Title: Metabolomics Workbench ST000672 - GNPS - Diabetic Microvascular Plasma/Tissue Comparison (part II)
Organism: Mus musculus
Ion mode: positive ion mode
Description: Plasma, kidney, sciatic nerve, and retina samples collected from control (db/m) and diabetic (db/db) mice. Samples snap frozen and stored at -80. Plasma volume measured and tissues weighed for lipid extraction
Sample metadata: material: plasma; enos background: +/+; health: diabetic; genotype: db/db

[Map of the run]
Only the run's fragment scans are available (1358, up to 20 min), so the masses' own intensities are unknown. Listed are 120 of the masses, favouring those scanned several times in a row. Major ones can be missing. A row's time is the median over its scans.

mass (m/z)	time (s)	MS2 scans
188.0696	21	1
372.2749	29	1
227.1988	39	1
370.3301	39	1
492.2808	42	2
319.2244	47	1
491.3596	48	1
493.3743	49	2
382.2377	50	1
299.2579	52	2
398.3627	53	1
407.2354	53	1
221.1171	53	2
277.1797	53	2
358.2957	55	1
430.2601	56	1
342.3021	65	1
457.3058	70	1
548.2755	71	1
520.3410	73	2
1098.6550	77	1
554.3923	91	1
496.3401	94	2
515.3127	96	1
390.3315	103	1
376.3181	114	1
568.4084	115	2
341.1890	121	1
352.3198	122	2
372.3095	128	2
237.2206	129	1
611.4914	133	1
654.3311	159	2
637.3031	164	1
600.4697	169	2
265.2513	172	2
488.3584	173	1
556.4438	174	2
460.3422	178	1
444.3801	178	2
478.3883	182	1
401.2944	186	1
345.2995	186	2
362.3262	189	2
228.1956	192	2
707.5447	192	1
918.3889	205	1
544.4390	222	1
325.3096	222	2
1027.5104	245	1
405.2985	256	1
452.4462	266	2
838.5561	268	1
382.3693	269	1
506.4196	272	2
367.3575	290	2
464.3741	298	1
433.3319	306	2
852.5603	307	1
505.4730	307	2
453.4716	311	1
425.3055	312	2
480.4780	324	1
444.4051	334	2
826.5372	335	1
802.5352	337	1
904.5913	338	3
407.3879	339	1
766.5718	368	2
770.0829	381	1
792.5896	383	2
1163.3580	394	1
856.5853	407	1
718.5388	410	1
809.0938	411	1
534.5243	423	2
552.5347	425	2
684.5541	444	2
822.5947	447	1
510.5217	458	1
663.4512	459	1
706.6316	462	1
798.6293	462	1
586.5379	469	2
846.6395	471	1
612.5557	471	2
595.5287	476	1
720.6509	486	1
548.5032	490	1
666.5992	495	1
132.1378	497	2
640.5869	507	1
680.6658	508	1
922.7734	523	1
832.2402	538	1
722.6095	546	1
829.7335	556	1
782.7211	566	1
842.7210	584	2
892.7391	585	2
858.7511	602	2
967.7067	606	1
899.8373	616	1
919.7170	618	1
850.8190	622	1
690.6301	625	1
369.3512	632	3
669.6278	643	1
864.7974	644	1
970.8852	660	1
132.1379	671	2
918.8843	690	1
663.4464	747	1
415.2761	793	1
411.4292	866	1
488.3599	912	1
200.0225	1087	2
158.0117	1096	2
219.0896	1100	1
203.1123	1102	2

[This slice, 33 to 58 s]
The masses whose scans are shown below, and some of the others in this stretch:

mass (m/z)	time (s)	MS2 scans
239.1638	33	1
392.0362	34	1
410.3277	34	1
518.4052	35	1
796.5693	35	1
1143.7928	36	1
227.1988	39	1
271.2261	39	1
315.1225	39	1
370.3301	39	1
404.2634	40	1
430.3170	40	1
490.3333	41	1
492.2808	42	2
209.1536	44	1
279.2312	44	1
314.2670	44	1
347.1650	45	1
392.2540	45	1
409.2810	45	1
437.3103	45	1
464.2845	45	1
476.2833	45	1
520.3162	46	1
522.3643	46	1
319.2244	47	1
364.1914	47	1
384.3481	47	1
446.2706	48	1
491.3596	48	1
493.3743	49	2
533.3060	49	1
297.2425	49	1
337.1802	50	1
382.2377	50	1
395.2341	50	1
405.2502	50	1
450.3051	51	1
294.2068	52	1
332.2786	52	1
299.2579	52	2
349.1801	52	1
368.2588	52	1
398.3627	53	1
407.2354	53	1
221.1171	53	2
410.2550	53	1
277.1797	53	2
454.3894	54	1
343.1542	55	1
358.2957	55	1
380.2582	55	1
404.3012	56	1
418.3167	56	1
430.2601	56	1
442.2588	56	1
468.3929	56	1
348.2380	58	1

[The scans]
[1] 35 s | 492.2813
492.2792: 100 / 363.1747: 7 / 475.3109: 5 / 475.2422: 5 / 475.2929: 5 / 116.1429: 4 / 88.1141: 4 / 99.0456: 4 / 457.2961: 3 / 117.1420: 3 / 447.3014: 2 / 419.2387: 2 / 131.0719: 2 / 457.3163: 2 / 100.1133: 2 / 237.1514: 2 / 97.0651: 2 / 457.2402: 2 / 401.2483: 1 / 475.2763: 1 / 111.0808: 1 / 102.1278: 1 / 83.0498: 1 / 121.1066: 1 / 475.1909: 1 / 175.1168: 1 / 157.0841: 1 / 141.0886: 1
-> Low-mass fragments fit 116.1429 C7H18N+, 102.1278 C6H16N+, 100.1133 C6H14N+, 83.0498 C5H7O+.

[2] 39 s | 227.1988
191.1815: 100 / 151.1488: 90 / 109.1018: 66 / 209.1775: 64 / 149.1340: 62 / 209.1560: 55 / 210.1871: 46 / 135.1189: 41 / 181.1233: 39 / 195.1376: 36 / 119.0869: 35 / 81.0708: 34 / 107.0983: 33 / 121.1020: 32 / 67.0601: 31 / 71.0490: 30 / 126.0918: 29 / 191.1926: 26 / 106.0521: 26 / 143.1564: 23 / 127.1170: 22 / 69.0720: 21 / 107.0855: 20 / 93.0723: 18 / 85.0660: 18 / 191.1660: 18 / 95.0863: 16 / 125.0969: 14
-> Low-mass fragments fit 151.1488 C11H19+.

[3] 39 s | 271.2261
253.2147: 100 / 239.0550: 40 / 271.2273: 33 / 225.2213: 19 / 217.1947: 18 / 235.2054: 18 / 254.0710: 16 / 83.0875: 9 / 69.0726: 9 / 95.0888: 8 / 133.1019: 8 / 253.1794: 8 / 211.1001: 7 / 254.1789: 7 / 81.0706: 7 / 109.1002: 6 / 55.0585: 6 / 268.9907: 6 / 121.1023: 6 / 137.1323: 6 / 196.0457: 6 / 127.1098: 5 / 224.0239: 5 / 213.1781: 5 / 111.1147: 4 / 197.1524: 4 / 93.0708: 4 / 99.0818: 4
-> Best ion formula, uncertain: C16H31O3+.

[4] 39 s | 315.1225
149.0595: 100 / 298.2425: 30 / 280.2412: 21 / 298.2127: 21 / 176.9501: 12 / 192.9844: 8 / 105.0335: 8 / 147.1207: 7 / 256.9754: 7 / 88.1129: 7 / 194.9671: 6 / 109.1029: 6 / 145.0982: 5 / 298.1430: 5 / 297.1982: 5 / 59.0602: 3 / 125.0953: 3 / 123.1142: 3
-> C18H19O5+; most likely C18H18O5 as [M+H]+. No structure assigned. Estimated probability 0.88.
Peaks: 149.0595 C9H9O2+; 105.0335 C7H5O+
Candidates for C18H18O5 [M+H]+, with the chance of each: Diethylene glycol dibenzoate, O=C(OCCOCCOC(=O)c1ccccc1)c1ccccc1, p=0.44; not listed, p=0.56

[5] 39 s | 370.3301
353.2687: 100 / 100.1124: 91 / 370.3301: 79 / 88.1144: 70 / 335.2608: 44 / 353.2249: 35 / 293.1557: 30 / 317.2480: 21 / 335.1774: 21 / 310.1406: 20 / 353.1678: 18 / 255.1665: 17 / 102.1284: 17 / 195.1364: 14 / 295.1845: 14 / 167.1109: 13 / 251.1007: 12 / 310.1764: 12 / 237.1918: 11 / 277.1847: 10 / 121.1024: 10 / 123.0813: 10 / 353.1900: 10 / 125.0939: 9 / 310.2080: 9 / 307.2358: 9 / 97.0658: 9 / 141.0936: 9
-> Best ion formula, uncertain: C22H44NO3+. This scan alone may not settle the call.

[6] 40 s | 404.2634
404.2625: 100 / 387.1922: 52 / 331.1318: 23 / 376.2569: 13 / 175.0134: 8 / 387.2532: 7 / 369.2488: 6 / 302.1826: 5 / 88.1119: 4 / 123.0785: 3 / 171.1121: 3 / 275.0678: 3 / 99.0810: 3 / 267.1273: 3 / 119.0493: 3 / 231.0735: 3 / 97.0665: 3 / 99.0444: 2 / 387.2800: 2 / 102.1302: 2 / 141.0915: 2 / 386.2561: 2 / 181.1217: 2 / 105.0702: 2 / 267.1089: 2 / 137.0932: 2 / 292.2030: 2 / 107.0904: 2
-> Low-mass fragments fit 99.0810 C6H11O+, 88.1119 C5H14N+.

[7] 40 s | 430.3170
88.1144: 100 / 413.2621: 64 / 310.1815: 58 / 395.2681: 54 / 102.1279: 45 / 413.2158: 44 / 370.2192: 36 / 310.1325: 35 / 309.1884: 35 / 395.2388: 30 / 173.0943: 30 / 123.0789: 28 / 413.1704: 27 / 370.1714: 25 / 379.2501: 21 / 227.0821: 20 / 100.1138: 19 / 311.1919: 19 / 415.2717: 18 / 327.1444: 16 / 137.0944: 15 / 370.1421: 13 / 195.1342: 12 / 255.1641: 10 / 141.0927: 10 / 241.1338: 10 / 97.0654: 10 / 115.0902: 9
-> Low-mass fragments fit 102.1279 C6H16N+, 97.0654 C6H9O+.

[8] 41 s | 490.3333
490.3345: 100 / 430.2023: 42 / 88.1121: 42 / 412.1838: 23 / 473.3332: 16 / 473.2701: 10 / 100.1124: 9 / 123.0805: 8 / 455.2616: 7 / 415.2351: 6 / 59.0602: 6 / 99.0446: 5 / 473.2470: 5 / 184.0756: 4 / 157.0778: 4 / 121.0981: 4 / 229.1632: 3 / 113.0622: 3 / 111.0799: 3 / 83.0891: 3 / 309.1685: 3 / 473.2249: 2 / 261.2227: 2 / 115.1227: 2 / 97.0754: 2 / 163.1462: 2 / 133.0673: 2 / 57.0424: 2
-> Low-mass fragments fit 115.1227 C6H15N2+, 100.1124 C6H14N+, 99.0446 C5H7O2+, 97.0754 C5H9N2+, 88.1121 C5H14N+, 59.0602 C2H7N2+.

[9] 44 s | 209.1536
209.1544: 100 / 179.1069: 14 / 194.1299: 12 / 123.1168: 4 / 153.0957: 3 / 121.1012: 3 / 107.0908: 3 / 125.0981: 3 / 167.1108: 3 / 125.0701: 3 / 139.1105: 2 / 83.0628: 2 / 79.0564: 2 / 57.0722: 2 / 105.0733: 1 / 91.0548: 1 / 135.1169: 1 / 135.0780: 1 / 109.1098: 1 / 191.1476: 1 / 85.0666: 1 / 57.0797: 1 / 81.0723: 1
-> C13H21O2+; most likely C13H20O2 as [M+H]+. No structure assigned. Estimated probability 0.80.
Peaks: 209.1544 C13H21O2+ precursor; 194.1299 C12H18O2+•; 179.1069 C11H15O2+ loss of C2H6; 135.1169 C10H15+ loss of C3H6O2; 123.1168 C9H15+ loss of C4H6O2; 121.1012 C9H13+ loss of C4H8O2; 91.0548 C7H7+

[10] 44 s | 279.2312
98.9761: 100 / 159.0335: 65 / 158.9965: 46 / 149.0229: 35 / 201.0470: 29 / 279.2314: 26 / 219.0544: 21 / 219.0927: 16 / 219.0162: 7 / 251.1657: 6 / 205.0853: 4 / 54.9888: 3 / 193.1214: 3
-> Best ion formula, uncertain: C18H31O2+. This ion alone may not settle the call. Some main peaks are unassigned, so the spectrum may be mixed.

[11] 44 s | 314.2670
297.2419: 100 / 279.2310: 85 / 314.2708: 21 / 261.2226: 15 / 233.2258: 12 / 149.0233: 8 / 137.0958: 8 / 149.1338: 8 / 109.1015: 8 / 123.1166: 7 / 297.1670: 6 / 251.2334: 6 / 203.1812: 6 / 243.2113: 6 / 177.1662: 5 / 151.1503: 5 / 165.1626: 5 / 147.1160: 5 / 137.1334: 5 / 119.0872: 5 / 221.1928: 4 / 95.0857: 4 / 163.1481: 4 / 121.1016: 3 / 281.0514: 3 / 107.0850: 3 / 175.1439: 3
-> C18H36NO3+; most likely C18H32O3 as [M+NH4]+. No structure assigned. Estimated probability 0.86.
Peaks: 314.2708 C18H36NO3+ precursor; 297.2419 C18H33O3+ loss of NH3; 279.2310 C18H31O2+ loss of H2O + NH3; 261.2226 C18H29O+ loss of 2 H2O + NH3; 243.2113 C18H27+; 233.2258 C17H29+; 149.1338 C11H17+; 137.1334 C10H17+; 137.0958 C9H13O+; 123.1166 C9H15+; 109.1015 C8H13+

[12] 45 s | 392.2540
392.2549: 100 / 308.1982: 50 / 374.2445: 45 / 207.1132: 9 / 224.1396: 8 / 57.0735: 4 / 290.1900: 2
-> The ion is C21H34N3O4+. Estimated probability 1.00. Class: Benzene and substituted derivatives.
Peaks: 392.2549 C21H34N3O4+ precursor; 374.2445 C21H32N3O3+ loss of H2O; 308.1982 C16H26N3O3+ loss of C5H8O; 224.1396 C11H18N3O2+; 207.1132 C11H15N2O2+

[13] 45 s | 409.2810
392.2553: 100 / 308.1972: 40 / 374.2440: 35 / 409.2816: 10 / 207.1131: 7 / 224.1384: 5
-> Best ion formula, uncertain: C21H37N4O4+. Estimated probability 0.89.
Peaks: 409.2816 C21H37N4O4+ precursor; 392.2553 C21H34N3O4+ loss of NH3; 374.2440 C21H32N3O3+ loss of H2O + NH3; 308.1972 C16H26N3O3+; 207.1131 C11H15N2O2+

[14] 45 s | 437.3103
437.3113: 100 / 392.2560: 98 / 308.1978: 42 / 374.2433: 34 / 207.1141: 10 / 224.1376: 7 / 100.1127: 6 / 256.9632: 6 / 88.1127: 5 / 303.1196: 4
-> Best ion formula, uncertain: C23H41N4O4+. Estimated probability 0.54.
Peaks: 437.3113 C23H41N4O4+ precursor; 392.2560 C21H34N3O4+ loss of C2H7N; 374.2433 C21H32N3O3+; 308.1978 C16H26N3O3+; 207.1141 C11H15N2O2+; 100.1127 C6H14N+; 88.1127 C5H14N+

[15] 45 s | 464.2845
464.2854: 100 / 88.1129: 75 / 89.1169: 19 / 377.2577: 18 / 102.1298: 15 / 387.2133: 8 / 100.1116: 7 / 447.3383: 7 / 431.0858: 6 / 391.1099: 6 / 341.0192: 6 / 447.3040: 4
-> Low-mass fragments fit 100.1116 C6H14N+, 88.1129 C5H14N+. Formula candidates: C22H42NO9+ 0.08.

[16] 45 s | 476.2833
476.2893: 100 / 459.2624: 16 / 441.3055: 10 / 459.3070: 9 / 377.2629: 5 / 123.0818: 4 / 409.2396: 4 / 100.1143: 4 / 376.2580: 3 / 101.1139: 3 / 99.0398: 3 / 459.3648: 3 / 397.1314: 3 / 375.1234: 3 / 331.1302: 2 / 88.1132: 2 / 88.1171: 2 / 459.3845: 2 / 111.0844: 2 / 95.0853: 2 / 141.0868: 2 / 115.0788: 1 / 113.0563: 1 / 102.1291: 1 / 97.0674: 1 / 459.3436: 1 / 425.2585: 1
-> Low-mass fragments fit 95.0853 C7H11+, 88.1132 C5H14N+.

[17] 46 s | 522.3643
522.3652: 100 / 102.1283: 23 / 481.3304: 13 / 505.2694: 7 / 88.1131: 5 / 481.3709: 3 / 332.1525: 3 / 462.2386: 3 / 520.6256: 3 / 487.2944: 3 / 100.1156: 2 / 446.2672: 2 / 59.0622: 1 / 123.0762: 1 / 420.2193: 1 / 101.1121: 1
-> Low-mass fragments fit 102.1283 C6H16N+, 88.1131 C5H14N+.

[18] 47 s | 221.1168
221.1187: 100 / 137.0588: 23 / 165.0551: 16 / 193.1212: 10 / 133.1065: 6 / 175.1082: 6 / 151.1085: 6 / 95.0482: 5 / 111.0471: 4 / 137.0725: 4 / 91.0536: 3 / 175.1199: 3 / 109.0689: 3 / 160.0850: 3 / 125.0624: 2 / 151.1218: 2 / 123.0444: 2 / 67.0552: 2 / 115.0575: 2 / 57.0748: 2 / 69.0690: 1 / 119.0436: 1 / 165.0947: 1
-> Best ion formula, uncertain: C13H17O3+. This scan alone may not settle the call.

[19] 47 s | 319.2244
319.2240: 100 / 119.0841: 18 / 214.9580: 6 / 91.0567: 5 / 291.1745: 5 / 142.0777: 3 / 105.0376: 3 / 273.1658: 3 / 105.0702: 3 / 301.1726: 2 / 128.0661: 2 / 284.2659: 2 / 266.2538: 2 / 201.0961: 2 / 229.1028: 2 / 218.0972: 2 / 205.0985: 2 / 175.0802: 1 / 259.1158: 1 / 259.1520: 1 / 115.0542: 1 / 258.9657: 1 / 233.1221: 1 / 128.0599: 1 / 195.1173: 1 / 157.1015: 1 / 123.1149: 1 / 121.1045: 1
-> Comes out with scan 11, and together they fit one molecule, C18H32O3, as [M+NH4]+ there and [M+Na]+ here. That would make the ion C18H32NaO3+.

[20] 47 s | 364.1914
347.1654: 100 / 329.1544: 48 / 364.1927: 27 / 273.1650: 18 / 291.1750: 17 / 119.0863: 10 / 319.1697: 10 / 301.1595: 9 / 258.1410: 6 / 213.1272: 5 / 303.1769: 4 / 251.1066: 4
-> Best ion formula, uncertain: C23H26NO3+. Estimated probability 0.84.
Peaks: 364.1927 C23H26NO3+ precursor; 347.1654 C23H23O3+ loss of NH3; 329.1544 C23H21O2+ loss of H2O + NH3; 319.1697 C22H23O2+ loss of CH3NO; 303.1769 C22H23O+ loss of CH3NO2; 301.1595 C22H21O+ loss of CH5NO2; 291.1750 C21H23O+ loss of C2H3NO2; 273.1650 C21H21+ loss of C2H5NO3; 251.1066 C17H15O2+; 213.1272 C15H17O+; 119.0863 C9H11+

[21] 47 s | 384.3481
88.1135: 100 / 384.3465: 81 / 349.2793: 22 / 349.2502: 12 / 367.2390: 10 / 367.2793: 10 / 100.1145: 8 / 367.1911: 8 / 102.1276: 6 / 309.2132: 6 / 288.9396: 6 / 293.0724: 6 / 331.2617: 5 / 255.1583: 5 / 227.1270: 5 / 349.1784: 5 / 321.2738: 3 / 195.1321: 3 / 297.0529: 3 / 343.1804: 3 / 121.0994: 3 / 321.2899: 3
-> Best ion formula, uncertain: C23H46NO3+.

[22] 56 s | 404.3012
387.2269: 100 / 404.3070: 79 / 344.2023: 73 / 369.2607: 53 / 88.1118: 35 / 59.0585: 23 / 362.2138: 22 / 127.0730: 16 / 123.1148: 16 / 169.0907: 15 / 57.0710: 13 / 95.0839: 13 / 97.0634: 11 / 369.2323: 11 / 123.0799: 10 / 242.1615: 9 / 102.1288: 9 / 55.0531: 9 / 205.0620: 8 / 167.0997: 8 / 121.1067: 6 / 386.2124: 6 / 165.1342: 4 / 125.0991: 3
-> Low-mass fragments fit 102.1288 C6H16N+, 88.1118 C5H14N+, 57.0710 C4H9+.

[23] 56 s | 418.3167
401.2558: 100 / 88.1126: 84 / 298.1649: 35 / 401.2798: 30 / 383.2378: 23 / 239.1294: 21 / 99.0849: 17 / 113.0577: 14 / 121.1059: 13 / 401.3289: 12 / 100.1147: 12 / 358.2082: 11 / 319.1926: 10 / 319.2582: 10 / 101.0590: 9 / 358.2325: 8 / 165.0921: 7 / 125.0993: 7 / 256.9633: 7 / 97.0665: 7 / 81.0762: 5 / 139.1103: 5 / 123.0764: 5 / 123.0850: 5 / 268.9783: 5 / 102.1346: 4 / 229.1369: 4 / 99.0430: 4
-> Low-mass fragments fit 165.0921 C10H13O2+, 88.1126 C5H14N+.

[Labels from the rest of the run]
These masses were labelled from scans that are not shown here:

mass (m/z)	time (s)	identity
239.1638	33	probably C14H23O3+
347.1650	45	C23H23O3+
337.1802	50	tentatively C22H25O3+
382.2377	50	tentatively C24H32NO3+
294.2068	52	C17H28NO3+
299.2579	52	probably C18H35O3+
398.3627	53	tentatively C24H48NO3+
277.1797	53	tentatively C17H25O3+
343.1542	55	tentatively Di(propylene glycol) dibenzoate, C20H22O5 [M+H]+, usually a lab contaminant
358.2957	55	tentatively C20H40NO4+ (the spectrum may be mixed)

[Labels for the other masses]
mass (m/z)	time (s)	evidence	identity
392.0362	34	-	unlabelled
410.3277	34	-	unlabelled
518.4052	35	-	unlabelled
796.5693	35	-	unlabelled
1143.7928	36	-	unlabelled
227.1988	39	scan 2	unlabelled
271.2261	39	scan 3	tentatively C16H31O3+
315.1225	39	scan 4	probably C18H18O5 [M+H]+
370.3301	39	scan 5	tentatively C22H44NO3+
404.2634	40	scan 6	unlabelled
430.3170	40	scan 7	unlabelled
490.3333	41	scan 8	unlabelled
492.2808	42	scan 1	unlabelled
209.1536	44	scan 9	probably C13H20O2 [M+H]+
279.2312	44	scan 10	tentatively C18H31O2+ (the spectrum may be mixed)
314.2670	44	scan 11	probably C18H32O3 [M+NH4]+
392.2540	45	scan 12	C21H34N3O4+
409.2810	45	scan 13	tentatively C21H37N4O4+
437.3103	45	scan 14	tentatively C23H41N4O4+
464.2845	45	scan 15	unlabelled
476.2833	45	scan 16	unlabelled
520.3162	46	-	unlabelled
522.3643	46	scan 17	unlabelled
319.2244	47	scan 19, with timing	probably [M+Na]+ of the molecule that gives 314.2670 (C18H32O3)
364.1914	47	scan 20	tentatively C23H26NO3+
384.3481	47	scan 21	tentatively C23H46NO3+
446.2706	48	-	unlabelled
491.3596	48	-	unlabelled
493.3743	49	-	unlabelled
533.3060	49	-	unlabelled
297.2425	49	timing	probably [M+H]+ of the molecule that gives 314.2670 (C18H32O3)
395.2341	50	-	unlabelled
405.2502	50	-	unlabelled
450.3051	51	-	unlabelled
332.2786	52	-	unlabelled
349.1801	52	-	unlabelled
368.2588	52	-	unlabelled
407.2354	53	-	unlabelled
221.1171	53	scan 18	tentatively C13H17O3+
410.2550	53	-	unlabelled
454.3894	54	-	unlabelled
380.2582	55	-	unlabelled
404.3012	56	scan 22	unlabelled
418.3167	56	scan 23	unlabelled
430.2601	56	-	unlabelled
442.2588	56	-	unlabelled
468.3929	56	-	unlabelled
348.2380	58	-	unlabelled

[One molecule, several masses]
- At 44 s, 3 masses probably come from one molecule, C18H32O3: 314.2670 [M+NH4]+, 297.2425 [M+H]+ and 319.2244 [M+Na]+.